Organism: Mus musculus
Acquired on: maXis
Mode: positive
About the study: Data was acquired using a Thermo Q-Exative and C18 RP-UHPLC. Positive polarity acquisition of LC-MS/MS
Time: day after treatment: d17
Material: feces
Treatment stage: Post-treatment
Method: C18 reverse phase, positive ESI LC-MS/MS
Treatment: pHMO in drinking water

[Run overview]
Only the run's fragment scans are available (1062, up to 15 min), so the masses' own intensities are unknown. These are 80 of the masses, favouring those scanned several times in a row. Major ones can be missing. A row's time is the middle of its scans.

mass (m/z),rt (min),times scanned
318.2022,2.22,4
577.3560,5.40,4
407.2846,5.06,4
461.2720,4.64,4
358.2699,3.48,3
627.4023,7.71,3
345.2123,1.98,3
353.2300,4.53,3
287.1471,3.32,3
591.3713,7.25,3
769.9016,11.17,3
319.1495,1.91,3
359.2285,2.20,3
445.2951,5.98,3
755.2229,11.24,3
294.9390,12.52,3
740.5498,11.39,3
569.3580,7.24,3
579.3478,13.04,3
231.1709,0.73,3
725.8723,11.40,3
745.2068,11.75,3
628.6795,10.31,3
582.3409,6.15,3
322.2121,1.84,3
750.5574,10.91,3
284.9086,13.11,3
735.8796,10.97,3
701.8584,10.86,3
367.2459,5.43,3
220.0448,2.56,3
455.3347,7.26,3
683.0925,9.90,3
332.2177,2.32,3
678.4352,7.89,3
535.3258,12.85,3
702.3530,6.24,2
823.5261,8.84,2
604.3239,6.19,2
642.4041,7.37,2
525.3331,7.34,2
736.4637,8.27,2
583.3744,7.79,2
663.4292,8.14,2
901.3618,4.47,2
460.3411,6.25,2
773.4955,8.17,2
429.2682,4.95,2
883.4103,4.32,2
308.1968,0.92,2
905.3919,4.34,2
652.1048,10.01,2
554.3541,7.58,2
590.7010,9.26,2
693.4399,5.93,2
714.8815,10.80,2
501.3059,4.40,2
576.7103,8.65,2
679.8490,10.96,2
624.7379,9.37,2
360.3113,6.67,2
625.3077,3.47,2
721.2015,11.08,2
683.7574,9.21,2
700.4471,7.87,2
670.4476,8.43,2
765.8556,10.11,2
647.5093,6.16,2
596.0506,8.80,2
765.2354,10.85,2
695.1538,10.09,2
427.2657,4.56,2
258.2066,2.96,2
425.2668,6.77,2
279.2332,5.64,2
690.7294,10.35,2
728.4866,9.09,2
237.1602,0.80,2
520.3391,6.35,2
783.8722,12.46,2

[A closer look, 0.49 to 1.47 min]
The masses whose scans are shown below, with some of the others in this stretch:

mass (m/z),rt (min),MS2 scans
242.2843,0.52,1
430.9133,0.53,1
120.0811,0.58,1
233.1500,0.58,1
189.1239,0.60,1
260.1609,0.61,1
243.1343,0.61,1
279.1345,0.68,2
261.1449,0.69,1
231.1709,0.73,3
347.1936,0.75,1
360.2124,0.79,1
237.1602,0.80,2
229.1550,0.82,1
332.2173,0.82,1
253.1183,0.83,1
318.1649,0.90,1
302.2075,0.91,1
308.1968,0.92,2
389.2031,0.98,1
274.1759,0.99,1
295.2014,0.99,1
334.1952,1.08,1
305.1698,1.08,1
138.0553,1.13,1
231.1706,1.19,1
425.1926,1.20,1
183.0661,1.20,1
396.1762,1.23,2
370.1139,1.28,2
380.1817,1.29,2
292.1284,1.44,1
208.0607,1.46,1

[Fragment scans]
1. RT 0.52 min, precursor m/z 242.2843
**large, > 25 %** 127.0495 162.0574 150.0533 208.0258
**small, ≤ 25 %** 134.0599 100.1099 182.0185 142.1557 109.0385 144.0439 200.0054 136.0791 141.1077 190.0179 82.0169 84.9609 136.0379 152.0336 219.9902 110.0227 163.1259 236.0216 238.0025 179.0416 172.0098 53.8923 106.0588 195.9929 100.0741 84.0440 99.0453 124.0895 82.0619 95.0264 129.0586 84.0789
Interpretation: Tentative composition C16H36N+. Some main peaks are unassigned, so the spectrum may be mixed.

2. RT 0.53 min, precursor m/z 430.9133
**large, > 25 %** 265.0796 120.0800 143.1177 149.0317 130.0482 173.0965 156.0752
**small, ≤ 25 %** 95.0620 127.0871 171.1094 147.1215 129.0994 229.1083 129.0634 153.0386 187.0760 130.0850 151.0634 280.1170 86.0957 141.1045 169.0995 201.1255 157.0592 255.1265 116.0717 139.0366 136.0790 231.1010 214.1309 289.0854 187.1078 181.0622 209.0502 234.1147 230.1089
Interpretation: Small ions: 116.0717 C5H10NO2+, 86.0957 C5H12N+. Often a marker: 86.0957 (leucine or isoleucine immonium); isomers are possible. No formula scored well. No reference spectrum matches.

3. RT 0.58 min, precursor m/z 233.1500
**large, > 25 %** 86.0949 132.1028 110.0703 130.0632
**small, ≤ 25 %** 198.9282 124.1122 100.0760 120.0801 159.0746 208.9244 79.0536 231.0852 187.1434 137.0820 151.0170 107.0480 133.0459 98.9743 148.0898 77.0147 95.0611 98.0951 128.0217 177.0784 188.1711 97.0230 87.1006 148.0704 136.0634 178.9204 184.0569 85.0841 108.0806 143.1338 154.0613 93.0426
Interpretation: Ion C10H21N2O4+, likely [M+H]+ of C10H20N2O4; structure open. Some main peaks are unassigned, so the spectrum may be mixed.

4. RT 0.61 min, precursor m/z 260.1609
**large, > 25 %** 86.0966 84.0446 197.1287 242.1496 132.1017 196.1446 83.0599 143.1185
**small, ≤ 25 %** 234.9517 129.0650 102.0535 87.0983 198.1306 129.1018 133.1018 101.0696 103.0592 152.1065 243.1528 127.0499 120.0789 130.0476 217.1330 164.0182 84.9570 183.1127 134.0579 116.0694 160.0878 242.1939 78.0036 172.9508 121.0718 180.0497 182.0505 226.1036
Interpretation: Tentatively Gln-Leu, CC(C)CC(NC(=O)C(N)CCC(N)=O)C(=O)O or a related isomer (C11H21N3O4, [M+H]+).
Peak assignments: 83.0599: C4H7N2+ | 84.0446: C4H6NO+ | 86.0966: C5H12N+ | 101.0696: C4H9N2O+ | 116.0694: C5H10NO2+ | 127.0499: C5H7N2O2+ | 129.0650: C5H9N2O2+ | 129.1018: C6H13N2O+ | 132.1017: C6H14NO2+ | 133.1018: C10H13+ | 143.1185: C7H15N2O+ | 152.1065: C9H14NO+ | 160.0878: C9H10N3+ | 183.1127: C9H15N2O2+ | 196.1446: C10H18N3O+ | 197.1287: C10H17N2O2+ | 242.1496: C11H20N3O3+

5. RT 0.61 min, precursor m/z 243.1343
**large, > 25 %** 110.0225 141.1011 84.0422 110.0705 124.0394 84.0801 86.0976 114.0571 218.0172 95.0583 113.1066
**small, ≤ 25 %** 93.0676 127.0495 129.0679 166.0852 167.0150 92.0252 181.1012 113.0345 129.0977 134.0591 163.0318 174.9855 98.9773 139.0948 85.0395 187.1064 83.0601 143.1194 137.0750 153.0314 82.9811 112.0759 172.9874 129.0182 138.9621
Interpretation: Ion C11H19N2O4+, likely [M+H]+ of C11H18N2O4; structure open.

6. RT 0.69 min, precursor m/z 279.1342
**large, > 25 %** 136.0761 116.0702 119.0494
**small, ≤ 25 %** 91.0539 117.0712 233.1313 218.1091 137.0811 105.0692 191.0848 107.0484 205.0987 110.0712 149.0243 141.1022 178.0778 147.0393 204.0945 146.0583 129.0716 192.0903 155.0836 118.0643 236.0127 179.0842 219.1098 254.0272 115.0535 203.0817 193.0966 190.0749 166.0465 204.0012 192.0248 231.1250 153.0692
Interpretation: [M+H]+ of C14H18N2O4; probably tyrosyl-proline, NC(Cc1ccc(O)cc1)C(=O)N1CCCC1C(=O)O or a near isomer.
Peak assignments: 91.0539: C7H7+ | 105.0692: C8H9+ | 107.0484: C7H7O+ | 115.0535: C9H7+ | 116.0702: C5H10NO2+ | 118.0643: C8H8N+ | 119.0494: C8H7O+ | 136.0761: C8H10NO+ | 141.1022: C7H13N2O+ | 147.0393: C4H7N2O4+ | 149.0243: C8H5O3+ | 153.0692: C12H9+ | 193.0966: C10H13N2O2+ | 203.0817: C11H11N2O2+ | 205.0987: C11H13N2O2+

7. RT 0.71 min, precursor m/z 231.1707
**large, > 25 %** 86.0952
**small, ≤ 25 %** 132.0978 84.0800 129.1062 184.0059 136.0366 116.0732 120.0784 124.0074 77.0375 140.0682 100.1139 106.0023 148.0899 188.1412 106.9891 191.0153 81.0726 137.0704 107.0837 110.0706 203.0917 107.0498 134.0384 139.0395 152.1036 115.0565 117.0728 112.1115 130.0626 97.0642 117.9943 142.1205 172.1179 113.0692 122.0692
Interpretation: Tentative composition C11H23N2O3+. Some main peaks are unassigned, so the spectrum may be mixed.

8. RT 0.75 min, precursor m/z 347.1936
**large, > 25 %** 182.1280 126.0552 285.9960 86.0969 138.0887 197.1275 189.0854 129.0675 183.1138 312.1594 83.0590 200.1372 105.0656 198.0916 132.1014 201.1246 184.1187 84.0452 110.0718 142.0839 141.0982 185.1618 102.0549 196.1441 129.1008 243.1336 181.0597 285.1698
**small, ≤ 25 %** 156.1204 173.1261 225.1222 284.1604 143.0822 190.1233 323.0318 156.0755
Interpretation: Tentative composition C14H27N4O6+. The call may need more than this one scan.
Peak assignments: 83.0590: C4H7N2+ | 84.0452: C4H6NO+ | 86.0969: C5H12N+ | 102.0549: C4H8NO2+ | 105.0656: C3H9N2O2+ | 110.0718: C5H8N3+ | 126.0552: C6H8NO2+ | 132.1014: C6H14NO2+ | 143.0822: C6H11N2O2+ | 156.0755: C6H10N3O2+ | 181.0597: C8H9N2O3+ | 182.1280: C9H16N3O+ | 183.1138: C9H15N2O2+ | 189.0854: C7H13N2O4+ | 190.1233: C12H16NO+ | 196.1441: C10H18N3O+ | 197.1275: C10H17N2O2+ | 198.0916: C13H12NO+ | 201.1246: C9H17N2O3+ | 225.1222: C11H17N2O3+ | 243.1336: C11H19N2O4+ | 284.1604: C13H22N3O4+

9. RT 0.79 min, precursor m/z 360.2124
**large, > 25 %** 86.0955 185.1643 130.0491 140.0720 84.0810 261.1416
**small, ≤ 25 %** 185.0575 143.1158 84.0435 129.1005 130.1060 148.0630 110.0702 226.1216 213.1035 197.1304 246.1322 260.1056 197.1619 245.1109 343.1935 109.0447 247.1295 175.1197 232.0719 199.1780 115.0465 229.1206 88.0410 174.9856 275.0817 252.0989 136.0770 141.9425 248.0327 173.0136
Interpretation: Tentative composition C16H30N3O6+. A better scan would help confirm this.
Structure candidates for C16H29N3O6 [M+H]+, most likely first: Leu-Val-Glu, CC(C)CC(N)C(=O)NC(C(=O)NC(CCC(=O)O)C(=O)O)C(C)C 0.09 | Ile-Val-Glu, CCC(C)C(N)C(=O)NC(C(=O)NC(CCC(=O)O)C(=O)O)C(C)C 0.07 | Val-Leu-Glu, CC(C)CC(NC(=O)C(N)C(C)C)C(=O)NC(CCC(=O)O)C(=O)O 0.06 | Val-Ile-Glu, CCC(C)C(NC(=O)C(N)C(C)C)C(=O)NC(CCC(=O)O)C(=O)O 0.04 | none of these 0.74
Peak assignments: 84.0435: C4H6NO+ | 84.0810: C5H10N+ | 86.0955: C5H12N+ | 110.0702: C5H8N3+ | 130.0491: C5H8NO3+ | 185.1643: C10H21N2O+ | 213.1035: C13H13N2O+ | 226.1216: C15H16NO+ | 246.1322: C11H20NO5+ | 247.1295: C10H19N2O5+

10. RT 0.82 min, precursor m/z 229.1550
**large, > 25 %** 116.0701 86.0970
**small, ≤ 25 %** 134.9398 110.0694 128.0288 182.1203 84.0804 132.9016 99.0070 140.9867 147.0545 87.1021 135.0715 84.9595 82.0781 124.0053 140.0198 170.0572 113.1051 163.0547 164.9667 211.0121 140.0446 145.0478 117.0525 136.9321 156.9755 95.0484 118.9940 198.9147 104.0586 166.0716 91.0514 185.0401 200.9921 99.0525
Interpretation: Tentative composition C11H21N2O3+. Some main peaks are unassigned, so the spectrum may be mixed.

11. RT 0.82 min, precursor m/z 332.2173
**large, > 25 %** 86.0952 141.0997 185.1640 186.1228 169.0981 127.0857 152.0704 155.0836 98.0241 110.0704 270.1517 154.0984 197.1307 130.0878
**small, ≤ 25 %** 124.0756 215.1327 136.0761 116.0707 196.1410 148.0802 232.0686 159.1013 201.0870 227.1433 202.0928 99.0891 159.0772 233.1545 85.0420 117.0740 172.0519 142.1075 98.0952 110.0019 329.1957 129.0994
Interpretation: Tentative composition C15H30N3O5+. A better scan would help confirm this.
Structure candidates for C15H29N3O5 [M+H]+, most likely first: Marimastat, CNC(=O)C(NC(=O)C(CC(C)C)C(O)C(=O)NO)C(C)(C)C 0.05 | Leu-Val-Thr, CC(C)CC(N)C(=O)NC(C(=O)NC(C(=O)O)C(C)O)C(C)C 0.05 | Ile-Ser-Ile, CCC(C)C(N)C(=O)NC(CO)C(=O)NC(C(=O)O)C(C)CC 0.03 | none of these 0.87
Peak assignments: 86.0952: C5H12N+ | 98.0241: C4H4NO2+ | 98.0952: C6H12N+ | 110.0704: C5H8N3+ | 116.0707: C5H10NO2+ | 124.0756: C7H10NO+ | 127.0857: C6H11N2O+ | 136.0761: C8H10NO+ | 152.0704: C8H10NO2+ | 154.0984: C7H12N3O+ | 159.0772: C6H11N2O3+ | 159.1013: C8H15O3+ | 169.0981: C8H13N2O2+ | 185.1640: C10H21N2O+ | 186.1228: C8H16N3O2+ | 201.0870: C8H13N2O4+

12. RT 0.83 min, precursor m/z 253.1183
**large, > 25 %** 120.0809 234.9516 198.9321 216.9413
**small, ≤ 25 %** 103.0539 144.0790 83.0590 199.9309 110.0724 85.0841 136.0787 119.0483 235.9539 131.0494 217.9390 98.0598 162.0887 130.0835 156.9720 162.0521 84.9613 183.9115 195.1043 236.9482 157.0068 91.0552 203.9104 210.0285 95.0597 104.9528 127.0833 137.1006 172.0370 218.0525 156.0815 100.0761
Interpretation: Ion C12H17N2O4+, likely [M+H]+ of C12H16N2O4; structure open. Some main peaks are unassigned, so the spectrum may be mixed.

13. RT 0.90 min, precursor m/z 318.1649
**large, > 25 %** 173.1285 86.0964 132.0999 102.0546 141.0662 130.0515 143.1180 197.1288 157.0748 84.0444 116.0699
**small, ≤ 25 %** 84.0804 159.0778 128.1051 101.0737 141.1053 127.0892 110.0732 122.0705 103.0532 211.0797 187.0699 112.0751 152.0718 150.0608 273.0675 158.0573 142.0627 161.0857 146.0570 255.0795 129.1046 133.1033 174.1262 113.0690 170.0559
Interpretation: Tentative composition C13H24N3O6+. The call may need more than this one scan.
Peak assignments: 84.0444: C4H6NO+ | 84.0804: C5H10N+ | 86.0964: C5H12N+ | 102.0546: C4H8NO2+ | 103.0532: C8H7+ | 112.0751: C6H10NO+ | 116.0699: C5H10NO2+ | 122.0705: C6H8N3+ | 141.0662: C6H9N2O2+ | 143.1180: C7H15N2O+ | 152.0718: C8H10NO2+ | 157.0748: C10H9N2+ | 170.0559: C6H8N3O3+ | 173.1285: C8H17N2O2+ | 174.1262: C12H16N+ | 187.0699: C7H11N2O4+ | 197.1288: C10H17N2O2+

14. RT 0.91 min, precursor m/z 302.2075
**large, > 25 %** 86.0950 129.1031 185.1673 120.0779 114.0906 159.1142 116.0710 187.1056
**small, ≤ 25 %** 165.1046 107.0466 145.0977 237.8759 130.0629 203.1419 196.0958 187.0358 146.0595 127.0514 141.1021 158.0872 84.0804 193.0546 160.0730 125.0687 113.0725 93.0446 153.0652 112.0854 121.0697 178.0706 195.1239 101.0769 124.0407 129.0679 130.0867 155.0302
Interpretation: Small ions: 129.1031 C6H13N2O+, 116.0710 C5H10NO2+, 86.0950 C5H12N+, 84.0804 C5H10N+. Often a marker: 86.0950 (leucine or isoleucine immonium), 84.0804 (lysine or pipecolate immonium); isomers are possible. No formula scored well. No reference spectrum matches.

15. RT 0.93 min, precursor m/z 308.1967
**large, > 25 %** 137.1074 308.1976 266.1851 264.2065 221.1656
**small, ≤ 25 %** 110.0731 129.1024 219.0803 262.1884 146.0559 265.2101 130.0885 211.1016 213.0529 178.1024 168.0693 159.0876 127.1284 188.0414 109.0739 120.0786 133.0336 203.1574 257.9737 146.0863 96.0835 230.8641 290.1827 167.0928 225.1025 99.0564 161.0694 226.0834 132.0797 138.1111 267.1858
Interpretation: Ion C16H26N3O3+, likely [M+H]+ of C16H25N3O3; structure open.
Peak assignments: 99.0564: C4H7N2O+ | 129.1024: C6H13N2O+ | 132.0797: C9H10N+ | 137.1074: C8H13N2+ | 146.0559: C4H8N3O3+ | 221.1656: C13H21N2O+ | 264.2065: C15H26N3O+ | 266.1851: C14H24N3O2+ | 308.1976: precursor

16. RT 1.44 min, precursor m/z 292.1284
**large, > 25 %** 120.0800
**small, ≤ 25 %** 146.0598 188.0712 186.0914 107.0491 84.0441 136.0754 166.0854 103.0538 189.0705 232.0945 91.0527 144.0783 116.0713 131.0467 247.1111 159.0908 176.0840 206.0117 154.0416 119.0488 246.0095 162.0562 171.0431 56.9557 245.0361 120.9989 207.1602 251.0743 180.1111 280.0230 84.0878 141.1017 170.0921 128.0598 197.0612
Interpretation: Ranked ion formulas (unconfirmed): C14H18N3O4+, score 0.50. The first would be C14H17N3O4 as [M+H]+. If C14H18N3O4+: fragments: 197.0612 C13H9O2+, 188.0712 C11H10NO2+, 186.0914 C12H12NO+, 171.0431 C11H7O2+, 170.0921 C7H12N3O2+, 166.0854 C9H12NO2+, 159.0908 C10H11N2+, 146.0598 C9H8NO+, 141.1017 C7H13N2O+, 136.0754 C8H10NO+, 120.0800 C8H10N+, 119.0488 C8H7O+, 116.0713 C5H10NO2+, 107.0491 C7H7O+, 103.0538 C8H7+, 84.0441 C4H6NO+. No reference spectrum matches.

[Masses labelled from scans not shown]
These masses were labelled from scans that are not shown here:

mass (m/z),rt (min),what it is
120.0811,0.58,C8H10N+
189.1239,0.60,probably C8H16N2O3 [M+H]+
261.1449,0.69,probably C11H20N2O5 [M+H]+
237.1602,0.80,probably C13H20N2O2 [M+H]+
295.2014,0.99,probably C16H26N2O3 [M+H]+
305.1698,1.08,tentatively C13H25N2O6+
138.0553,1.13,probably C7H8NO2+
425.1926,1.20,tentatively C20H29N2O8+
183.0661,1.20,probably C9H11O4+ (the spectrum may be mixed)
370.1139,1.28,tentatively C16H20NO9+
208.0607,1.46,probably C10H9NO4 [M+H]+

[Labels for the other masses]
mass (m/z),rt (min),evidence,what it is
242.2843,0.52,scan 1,tentatively C16H36N+ (the spectrum may be mixed)
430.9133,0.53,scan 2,no label
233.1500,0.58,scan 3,probably C10H20N2O4 [M+H]+ (the spectrum may be mixed)
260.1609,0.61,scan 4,"tentatively Gln-Leu or an isomer, C11H21N3O4 [M+H]+"
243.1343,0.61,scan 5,probably C11H18N2O4 [M+H]+
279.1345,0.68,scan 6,"likely tyrosyl-proline or an isomer, C14H18N2O4 [M+H]+"
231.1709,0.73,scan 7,tentatively C11H23N2O3+ (the spectrum may be mixed)
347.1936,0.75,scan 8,tentatively C14H27N4O6+
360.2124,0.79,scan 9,tentatively C16H30N3O6+
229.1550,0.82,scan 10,tentatively C11H21N2O3+ (the spectrum may be mixed)
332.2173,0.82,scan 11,tentatively C15H30N3O5+
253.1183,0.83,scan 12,probably C12H16N2O4 [M+H]+ (the spectrum may be mixed)
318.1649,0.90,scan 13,tentatively C13H24N3O6+
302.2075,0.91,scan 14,no label
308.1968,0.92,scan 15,probably C16H25N3O3 [M+H]+
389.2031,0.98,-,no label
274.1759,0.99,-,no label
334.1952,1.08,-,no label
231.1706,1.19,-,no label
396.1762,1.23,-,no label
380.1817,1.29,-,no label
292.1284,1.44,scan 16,no label